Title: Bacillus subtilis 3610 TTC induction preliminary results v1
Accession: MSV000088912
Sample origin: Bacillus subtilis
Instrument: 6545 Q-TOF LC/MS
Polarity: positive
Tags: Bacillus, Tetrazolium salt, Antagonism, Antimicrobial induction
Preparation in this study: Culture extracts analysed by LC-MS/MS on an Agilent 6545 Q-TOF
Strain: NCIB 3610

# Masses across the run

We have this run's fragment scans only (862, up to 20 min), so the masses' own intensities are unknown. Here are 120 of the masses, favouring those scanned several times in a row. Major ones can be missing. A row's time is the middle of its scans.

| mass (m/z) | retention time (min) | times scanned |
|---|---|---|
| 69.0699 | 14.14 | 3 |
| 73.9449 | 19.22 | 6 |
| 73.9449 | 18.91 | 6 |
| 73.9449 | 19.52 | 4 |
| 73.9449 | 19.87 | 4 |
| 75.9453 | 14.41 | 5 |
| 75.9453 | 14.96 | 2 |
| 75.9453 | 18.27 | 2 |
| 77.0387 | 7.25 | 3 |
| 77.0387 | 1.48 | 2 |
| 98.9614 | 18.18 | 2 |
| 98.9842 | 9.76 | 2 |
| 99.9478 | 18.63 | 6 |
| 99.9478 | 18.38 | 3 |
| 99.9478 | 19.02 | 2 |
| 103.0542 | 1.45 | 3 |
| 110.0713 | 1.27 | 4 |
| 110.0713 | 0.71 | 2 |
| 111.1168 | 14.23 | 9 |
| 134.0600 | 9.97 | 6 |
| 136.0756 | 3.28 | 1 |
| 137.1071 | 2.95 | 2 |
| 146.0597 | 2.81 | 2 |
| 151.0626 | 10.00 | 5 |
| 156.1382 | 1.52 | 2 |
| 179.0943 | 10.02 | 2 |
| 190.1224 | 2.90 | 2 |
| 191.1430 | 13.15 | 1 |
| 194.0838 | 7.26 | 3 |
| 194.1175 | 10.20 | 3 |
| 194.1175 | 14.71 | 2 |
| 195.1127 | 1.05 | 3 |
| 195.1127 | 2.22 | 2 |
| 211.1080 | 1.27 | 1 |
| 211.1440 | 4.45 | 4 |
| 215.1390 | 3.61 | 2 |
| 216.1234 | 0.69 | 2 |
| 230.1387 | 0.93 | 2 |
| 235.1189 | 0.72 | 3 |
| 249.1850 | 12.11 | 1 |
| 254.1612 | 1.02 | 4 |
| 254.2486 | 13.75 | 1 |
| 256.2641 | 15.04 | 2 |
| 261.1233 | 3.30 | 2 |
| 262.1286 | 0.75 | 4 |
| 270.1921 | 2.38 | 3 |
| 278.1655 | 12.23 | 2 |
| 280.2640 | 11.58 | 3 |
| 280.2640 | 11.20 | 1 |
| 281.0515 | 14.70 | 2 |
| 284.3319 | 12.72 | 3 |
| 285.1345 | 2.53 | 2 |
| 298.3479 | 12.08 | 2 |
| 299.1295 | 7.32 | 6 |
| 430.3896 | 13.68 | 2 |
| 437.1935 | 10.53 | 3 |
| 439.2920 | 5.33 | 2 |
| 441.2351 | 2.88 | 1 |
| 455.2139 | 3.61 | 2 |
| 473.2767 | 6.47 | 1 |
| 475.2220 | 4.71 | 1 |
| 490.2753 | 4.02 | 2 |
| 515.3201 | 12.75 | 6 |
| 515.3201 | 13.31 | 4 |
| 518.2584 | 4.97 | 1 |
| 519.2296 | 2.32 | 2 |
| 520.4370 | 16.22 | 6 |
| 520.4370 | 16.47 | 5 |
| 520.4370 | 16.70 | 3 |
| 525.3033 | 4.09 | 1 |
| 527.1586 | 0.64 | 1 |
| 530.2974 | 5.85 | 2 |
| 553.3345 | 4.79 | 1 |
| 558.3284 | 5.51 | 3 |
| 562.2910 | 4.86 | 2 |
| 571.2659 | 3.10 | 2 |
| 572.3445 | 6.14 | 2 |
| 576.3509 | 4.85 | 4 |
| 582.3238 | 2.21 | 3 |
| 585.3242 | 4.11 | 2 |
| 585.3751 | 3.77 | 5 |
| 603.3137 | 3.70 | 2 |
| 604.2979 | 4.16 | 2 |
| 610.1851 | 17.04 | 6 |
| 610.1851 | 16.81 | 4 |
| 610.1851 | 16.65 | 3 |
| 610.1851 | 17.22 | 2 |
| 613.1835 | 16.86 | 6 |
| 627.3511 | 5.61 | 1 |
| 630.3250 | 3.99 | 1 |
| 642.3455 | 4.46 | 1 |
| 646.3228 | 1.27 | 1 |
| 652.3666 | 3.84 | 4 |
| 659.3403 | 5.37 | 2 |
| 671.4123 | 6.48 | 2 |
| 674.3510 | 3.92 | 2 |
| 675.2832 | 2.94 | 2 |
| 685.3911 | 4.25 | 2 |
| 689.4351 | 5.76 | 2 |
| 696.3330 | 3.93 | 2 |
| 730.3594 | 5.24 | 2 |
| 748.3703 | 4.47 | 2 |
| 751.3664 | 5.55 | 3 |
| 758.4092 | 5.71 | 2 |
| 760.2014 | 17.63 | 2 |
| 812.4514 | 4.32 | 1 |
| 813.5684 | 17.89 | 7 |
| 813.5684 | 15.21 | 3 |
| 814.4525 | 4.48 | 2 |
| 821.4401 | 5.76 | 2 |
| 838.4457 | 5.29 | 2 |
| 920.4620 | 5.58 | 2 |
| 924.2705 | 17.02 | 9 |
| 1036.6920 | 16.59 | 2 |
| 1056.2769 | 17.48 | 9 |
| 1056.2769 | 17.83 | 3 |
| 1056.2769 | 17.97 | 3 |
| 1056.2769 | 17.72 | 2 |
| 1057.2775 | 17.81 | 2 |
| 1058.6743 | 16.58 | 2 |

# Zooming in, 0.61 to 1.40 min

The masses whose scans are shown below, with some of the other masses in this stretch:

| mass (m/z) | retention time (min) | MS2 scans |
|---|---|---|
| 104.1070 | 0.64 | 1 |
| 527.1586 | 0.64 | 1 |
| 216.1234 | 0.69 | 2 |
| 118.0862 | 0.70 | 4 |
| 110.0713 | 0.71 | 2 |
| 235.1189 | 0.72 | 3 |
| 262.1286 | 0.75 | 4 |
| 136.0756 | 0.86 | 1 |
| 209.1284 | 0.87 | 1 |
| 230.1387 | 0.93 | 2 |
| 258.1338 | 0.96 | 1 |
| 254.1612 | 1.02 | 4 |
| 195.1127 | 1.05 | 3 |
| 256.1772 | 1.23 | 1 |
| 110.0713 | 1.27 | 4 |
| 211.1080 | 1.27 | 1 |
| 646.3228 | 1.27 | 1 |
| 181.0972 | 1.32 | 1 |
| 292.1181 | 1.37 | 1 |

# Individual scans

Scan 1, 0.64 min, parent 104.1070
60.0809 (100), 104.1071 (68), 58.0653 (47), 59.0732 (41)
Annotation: The ion is C5H14NO+. (p = 1.00). Class: Organonitrogen compounds.
Assigned peaks:
  58.0653 = C3H8N+ (loss of C2H6O)
  60.0809 = C3H10N+ (loss of C2H4O)
  104.1071 = C5H14NO+ precursor

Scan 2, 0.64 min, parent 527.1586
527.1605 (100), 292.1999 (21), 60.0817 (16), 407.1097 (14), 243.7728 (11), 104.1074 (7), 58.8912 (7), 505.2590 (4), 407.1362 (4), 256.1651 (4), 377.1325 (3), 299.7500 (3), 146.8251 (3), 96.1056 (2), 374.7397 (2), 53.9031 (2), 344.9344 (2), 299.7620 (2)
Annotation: No confident formula. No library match.

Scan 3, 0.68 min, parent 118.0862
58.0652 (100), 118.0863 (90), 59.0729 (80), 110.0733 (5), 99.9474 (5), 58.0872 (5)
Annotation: The ion is C5H12NO2+. (p = 1.00). Class: Carboxylic acids and derivatives.
Assigned peaks:
  58.0652 = C3H8N+ (loss of C2H4O2)
  118.0863 = C5H12NO2+ precursor

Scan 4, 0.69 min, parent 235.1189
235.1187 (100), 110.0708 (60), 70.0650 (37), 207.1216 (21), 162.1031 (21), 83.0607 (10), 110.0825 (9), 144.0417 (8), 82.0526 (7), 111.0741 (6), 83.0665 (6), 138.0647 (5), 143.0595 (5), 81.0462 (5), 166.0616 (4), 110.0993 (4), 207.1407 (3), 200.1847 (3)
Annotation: Tentatively Cyclo(his-pro), O=C1C(Cc2cnc[nH]2)N=C(O)C2CCCN12 (C11H14N4O2, [M+H]+). A better scan would help confirm this. (p = 0.58).
Assigned peaks:
  70.0650 = C4H8N+
  83.0607 = C4H7N2+
  110.0708 = C5H8N3+
  143.0595 = C9H7N2+ (loss of C2H8N2O2)
  162.1031 = C9H12N3+ (loss of C2H3NO2)
  166.0616 = C7H8N3O2+ (loss of C4H7N)
  235.1187 = C11H15N4O2+ precursor
Candidates for C11H14N4O2 [M+H]+, with the chance of each:
  Cyclo(his-pro), O=C1C(Cc2cnc[nH]2)N=C(O)C2CCCN12, p=0.58
  not listed, p=0.42

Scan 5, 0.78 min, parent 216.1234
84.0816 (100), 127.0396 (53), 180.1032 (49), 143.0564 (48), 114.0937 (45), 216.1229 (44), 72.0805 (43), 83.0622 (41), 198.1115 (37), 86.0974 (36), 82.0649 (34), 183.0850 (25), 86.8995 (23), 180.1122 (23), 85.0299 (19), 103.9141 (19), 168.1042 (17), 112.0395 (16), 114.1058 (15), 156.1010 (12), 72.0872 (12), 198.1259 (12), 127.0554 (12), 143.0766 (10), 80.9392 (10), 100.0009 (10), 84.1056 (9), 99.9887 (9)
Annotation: The ion is C10H18NO4+.

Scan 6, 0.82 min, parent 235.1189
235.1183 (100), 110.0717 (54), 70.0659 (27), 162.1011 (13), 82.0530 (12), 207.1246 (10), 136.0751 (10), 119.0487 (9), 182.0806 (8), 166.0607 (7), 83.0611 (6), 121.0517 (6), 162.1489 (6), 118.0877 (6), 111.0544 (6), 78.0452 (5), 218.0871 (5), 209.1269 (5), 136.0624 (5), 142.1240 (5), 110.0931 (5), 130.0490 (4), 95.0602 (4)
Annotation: The ion is C11H15N4O2+. (p = 1.00). Class: Carboxylic acids and derivatives.
Assigned peaks:
  70.0659 = C4H8N+
  83.0611 = C4H7N2+
  95.0602 = C5H7N2+
  110.0717 = C5H8N3+
  111.0544 = C5H7N2O+
  119.0487 = C8H7O+
  136.0751 = C8H10NO+ (loss of C3H5N3O)
  166.0607 = C7H8N3O2+ (loss of C4H7N)
  182.0806 = C7H10N4O2+•
  207.1246 = C10H15N4O+ (loss of CO)
  235.1183 = C11H15N4O2+ precursor

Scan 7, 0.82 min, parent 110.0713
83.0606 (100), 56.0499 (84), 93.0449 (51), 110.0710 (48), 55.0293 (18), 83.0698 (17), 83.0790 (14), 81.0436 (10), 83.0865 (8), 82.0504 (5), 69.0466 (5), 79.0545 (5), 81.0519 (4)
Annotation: The ion is C5H8N3+. Possibly formed in the source. (p = 1.00).
Assigned peaks:
  55.0293 = C2H3N2+ (loss of C3H5N)
  56.0499 = C3H6N+ (loss of C2H2N2)
  81.0436 = C4H5N2+ (loss of CH3N)
  83.0606 = C4H7N2+ (loss of HCN)
  93.0449 = C5H5N2+ (loss of NH3)
  110.0710 = C5H8N3+ precursor

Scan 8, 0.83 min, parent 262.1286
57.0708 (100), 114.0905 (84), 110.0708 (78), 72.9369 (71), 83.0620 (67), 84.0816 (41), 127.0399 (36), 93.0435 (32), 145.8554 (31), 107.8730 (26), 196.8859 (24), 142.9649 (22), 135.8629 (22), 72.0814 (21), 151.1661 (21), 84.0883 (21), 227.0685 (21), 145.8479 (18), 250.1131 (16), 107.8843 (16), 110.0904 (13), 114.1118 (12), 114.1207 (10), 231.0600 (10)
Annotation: Ion formula probably C11H20NO6+. A better scan would help confirm this. Some main peaks are unassigned, so the spectrum may be mixed.

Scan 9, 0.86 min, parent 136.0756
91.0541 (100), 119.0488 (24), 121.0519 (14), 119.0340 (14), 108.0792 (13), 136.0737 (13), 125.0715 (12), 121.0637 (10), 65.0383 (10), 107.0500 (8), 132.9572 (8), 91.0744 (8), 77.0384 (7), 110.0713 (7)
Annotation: The ion is C8H10NO+. (p = 1.00).
Assigned peaks:
  65.0383 = C5H5+ (loss of C3H5NO)
  77.0384 = C6H5+ (loss of C2H5NO)
  91.0541 = C7H7+ (loss of CH3NO)
  107.0500 = C7H7O+ (loss of CH3N)
  119.0488 = C8H7O+ (loss of NH3)
  121.0519 = C7H7NO+•

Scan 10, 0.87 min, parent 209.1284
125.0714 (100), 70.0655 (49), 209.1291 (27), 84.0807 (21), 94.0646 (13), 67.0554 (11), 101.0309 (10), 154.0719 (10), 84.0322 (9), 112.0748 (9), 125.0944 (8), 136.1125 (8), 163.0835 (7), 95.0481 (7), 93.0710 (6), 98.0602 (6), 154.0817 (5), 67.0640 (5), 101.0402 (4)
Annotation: The ion is C11H17N2O2+. (p = 0.99). Class: Carboxylic acids and derivatives.
Assigned peaks:
  70.0655 = C4H8N+
  84.0807 = C5H10N+
  94.0646 = C6H8N+
  95.0481 = C6H7O+
  98.0602 = C5H8NO+
  112.0748 = C6H10NO+ (loss of C5H7NO)
  125.0714 = C6H9N2O+ (loss of C5H8O)
  136.1125 = C9H14N+ (loss of C2H3NO2)
  209.1291 = C11H17N2O2+ precursor

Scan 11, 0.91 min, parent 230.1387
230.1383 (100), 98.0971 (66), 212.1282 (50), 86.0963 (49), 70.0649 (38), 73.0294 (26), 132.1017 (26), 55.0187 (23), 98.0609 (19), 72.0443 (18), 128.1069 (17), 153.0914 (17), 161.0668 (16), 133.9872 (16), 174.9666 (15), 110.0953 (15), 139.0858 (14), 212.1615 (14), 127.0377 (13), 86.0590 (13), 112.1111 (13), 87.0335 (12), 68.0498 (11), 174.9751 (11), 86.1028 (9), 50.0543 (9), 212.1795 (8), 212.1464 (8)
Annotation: The ion is C11H20NO4+. (p = 0.96).
Assigned peaks:
  55.0187 = C3H3O+
  68.0498 = C4H6N+
  70.0649 = C4H8N+
  72.0443 = C3H6NO+
  73.0294 = C3H5O2+
  86.0590 = C4H8NO+
  86.0963 = C5H12N+
  98.0609 = C5H8NO+
  98.0971 = C6H12N+
  112.1111 = C7H14N+
  128.1069 = C7H14NO+
  132.1017 = C6H14NO2+ (loss of C5H6O2)
  153.0914 = C9H13O2+ (loss of C2H7NO2)
  212.1282 = C11H18NO3+ (loss of H2O)
  230.1383 = C11H20NO4+ precursor

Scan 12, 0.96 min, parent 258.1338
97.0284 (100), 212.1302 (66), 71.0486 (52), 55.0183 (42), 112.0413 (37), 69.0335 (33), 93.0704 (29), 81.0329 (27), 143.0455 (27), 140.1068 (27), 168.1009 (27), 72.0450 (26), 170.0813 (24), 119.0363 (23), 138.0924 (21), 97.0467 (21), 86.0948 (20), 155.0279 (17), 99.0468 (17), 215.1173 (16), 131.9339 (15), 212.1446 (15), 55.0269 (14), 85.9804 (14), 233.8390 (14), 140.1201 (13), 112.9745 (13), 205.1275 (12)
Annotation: Ion C12H20NO5+, likely [M+H]+ of C12H19NO5; structure open. (p = 0.79).
Assigned peaks:
  55.0183 = C3H3O+
  69.0335 = C4H5O+
  71.0486 = C4H7O+
  72.0450 = C3H6NO+
  81.0329 = C5H5O+
  93.0704 = C7H9+
  97.0284 = C5H5O2+
  119.0363 = C7H5NO+•
  140.1068 = C8H14NO+
  168.1009 = C9H14NO2+ (loss of C3H6O3)
  170.0813 = C8H12NO3+ (loss of C4H8O2)

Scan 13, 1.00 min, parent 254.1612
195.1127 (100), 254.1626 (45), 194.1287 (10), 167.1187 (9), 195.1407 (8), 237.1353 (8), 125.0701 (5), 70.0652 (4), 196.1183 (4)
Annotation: Tentatively Verpacamide A, NC(N)=NCCCC1NC(=O)C2CCCN2C1=O or a related isomer (C11H19N5O2, [M+H]+). (p = 0.58).
Assigned peaks:
  70.0652 = C4H8N+
  125.0701 = C6H9N2O+
  167.1187 = C9H15N2O+ (loss of C2H5N3O)
  194.1287 = C10H16N3O+ (loss of CH4N2O)
  195.1127 = C10H15N2O2+ (loss of CH5N3)
  237.1353 = C11H17N4O2+ (loss of NH3)
  254.1626 = C11H20N5O2+ precursor

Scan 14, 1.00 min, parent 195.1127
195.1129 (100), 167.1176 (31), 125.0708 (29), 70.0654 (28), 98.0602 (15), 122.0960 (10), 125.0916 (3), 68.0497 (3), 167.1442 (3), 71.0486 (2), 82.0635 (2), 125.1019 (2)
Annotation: The ion is C10H15N2O2+. (p = 1.00). Class: Carboxylic acids and derivatives.
Assigned peaks:
  68.0497 = C4H6N+
  70.0654 = C4H8N+
  71.0486 = C4H7O+
  98.0602 = C5H8NO+ (loss of C5H7NO)
  122.0960 = C8H12N+ (loss of C2H3NO2)
  125.0708 = C6H9N2O+ (loss of C4H6O)
  167.1176 = C9H15N2O+ (loss of CO)
  195.1129 = C10H15N2O2+ precursor
Candidates for C10H14N2O2 [M+H]+, with the chance of each:
  O=C1C2CCCN2C(=O)C2CCCN12, p=0.46
  C=CCC1NC(=O)C2CCCN2C1=O, p=0.09
  3,6-bis(prop-2-enyl)piperazine-2,5-dione, C=CCC1NC(=O)C(CC=C)NC1=O, p=0.03
  not listed, p=0.42

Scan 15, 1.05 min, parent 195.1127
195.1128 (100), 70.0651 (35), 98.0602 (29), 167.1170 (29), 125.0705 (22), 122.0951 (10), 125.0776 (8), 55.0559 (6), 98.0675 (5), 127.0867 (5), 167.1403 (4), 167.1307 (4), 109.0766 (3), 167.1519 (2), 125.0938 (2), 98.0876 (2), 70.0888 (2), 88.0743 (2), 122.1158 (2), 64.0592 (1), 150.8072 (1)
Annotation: The ion is C10H15N2O2+. A better scan would help confirm this. (p = 0.98).
Assigned peaks:
  70.0651 = C4H8N+
  98.0602 = C5H8NO+ (loss of C5H7NO)
  109.0766 = C6H9N2+ (loss of C4H6O2)
  125.0705 = C6H9N2O+ (loss of C4H6O)
  127.0867 = C6H11N2O+ (loss of C4H4O)
  167.1170 = C9H15N2O+ (loss of CO)
  195.1128 = C10H15N2O2+ precursor

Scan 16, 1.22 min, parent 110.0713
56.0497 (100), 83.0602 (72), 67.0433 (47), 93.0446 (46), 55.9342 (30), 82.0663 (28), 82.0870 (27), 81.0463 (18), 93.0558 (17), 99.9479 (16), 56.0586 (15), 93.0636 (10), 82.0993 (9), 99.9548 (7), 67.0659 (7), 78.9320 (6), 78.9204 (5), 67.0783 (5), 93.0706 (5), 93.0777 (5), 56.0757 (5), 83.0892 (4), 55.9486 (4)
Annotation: Ion C5H8N3+, likely [M+H]+ of C5H7N3; structure open. (p = 0.99).
Assigned peaks:
  56.0497 = C3H6N+ (loss of C2H2N2)
  83.0602 = C4H7N2+ (loss of HCN)
  93.0446 = C5H5N2+ (loss of NH3)

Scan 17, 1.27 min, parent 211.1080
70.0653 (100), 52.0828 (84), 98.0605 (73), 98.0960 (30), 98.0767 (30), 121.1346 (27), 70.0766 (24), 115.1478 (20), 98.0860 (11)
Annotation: Ion formula probably C10H15N2O3+. (p = 0.65).
Assigned peaks:
  70.0653 = C4H8N+
  98.0605 = C5H8NO+
  98.0960 = C6H12N+

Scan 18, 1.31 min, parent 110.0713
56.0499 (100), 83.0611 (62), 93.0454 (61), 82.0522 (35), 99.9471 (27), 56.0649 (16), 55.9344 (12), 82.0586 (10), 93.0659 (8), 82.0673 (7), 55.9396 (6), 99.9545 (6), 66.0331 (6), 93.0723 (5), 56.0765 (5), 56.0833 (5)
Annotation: Ion C5H8N3+, likely [M+H]+ of C5H7N3; structure open. A better scan would help confirm this. (p = 0.92).
Assigned peaks:
  56.0499 = C3H6N+ (loss of C2H2N2)
  66.0331 = C4H4N+ (loss of CH4N2)
  83.0611 = C4H7N2+ (loss of HCN)
  93.0454 = C5H5N2+ (loss of NH3)

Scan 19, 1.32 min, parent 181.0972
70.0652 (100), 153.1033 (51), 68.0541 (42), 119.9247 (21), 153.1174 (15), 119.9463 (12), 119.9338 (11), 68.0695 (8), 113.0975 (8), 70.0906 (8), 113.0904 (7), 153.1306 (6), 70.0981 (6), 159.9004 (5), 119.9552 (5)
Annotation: Ion formula probably C9H13N2O2+.

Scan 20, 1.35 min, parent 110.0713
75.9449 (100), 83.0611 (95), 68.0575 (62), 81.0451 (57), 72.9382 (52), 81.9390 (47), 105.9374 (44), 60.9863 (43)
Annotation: Ion C5H8N3+, likely [M+H]+ of C5H7N3; structure open. Some main peaks are unassigned, so the spectrum may be mixed.

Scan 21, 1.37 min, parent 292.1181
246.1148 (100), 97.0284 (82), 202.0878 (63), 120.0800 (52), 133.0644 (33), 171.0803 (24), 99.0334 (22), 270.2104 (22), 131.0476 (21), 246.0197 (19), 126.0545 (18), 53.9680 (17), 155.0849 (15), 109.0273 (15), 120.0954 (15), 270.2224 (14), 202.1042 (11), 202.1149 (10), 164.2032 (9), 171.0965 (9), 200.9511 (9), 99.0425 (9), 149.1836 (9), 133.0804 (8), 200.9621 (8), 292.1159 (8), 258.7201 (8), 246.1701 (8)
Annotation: Ion C15H18NO5+, likely [M+H]+ of C15H17NO5; structure open.

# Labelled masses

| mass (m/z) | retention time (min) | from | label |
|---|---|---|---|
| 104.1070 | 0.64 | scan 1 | C5H14NO+ |
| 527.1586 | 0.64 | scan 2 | unknown |
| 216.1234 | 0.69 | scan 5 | probably C10H18NO4+ |
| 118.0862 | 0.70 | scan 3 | C5H12NO2+ |
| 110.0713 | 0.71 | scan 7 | C5H8N3+ |
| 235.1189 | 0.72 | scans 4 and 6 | tentatively Cyclo(his-pro), C11H14N4O2 [M+H]+ |
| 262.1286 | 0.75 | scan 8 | tentatively C11H20NO6+ (the spectrum may be mixed) |
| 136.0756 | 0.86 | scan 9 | C8H10NO+ |
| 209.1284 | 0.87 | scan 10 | C11H17N2O2+ |
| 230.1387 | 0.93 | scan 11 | C11H20NO4+ |
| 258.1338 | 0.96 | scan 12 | probably C12H19NO5 [M+H]+ |
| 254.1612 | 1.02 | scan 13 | tentatively Verpacamide A or an isomer, C11H19N5O2 [M+H]+ |
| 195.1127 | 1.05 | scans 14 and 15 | C10H15N2O2+ |
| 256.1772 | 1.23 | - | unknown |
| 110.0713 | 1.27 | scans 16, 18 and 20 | probably C5H7N3 [M+H]+ |
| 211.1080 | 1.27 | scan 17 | tentatively C10H15N2O3+ |
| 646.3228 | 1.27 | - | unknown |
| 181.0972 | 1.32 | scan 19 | tentatively C9H13N2O2+ |
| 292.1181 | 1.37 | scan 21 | probably C15H17NO5 [M+H]+ |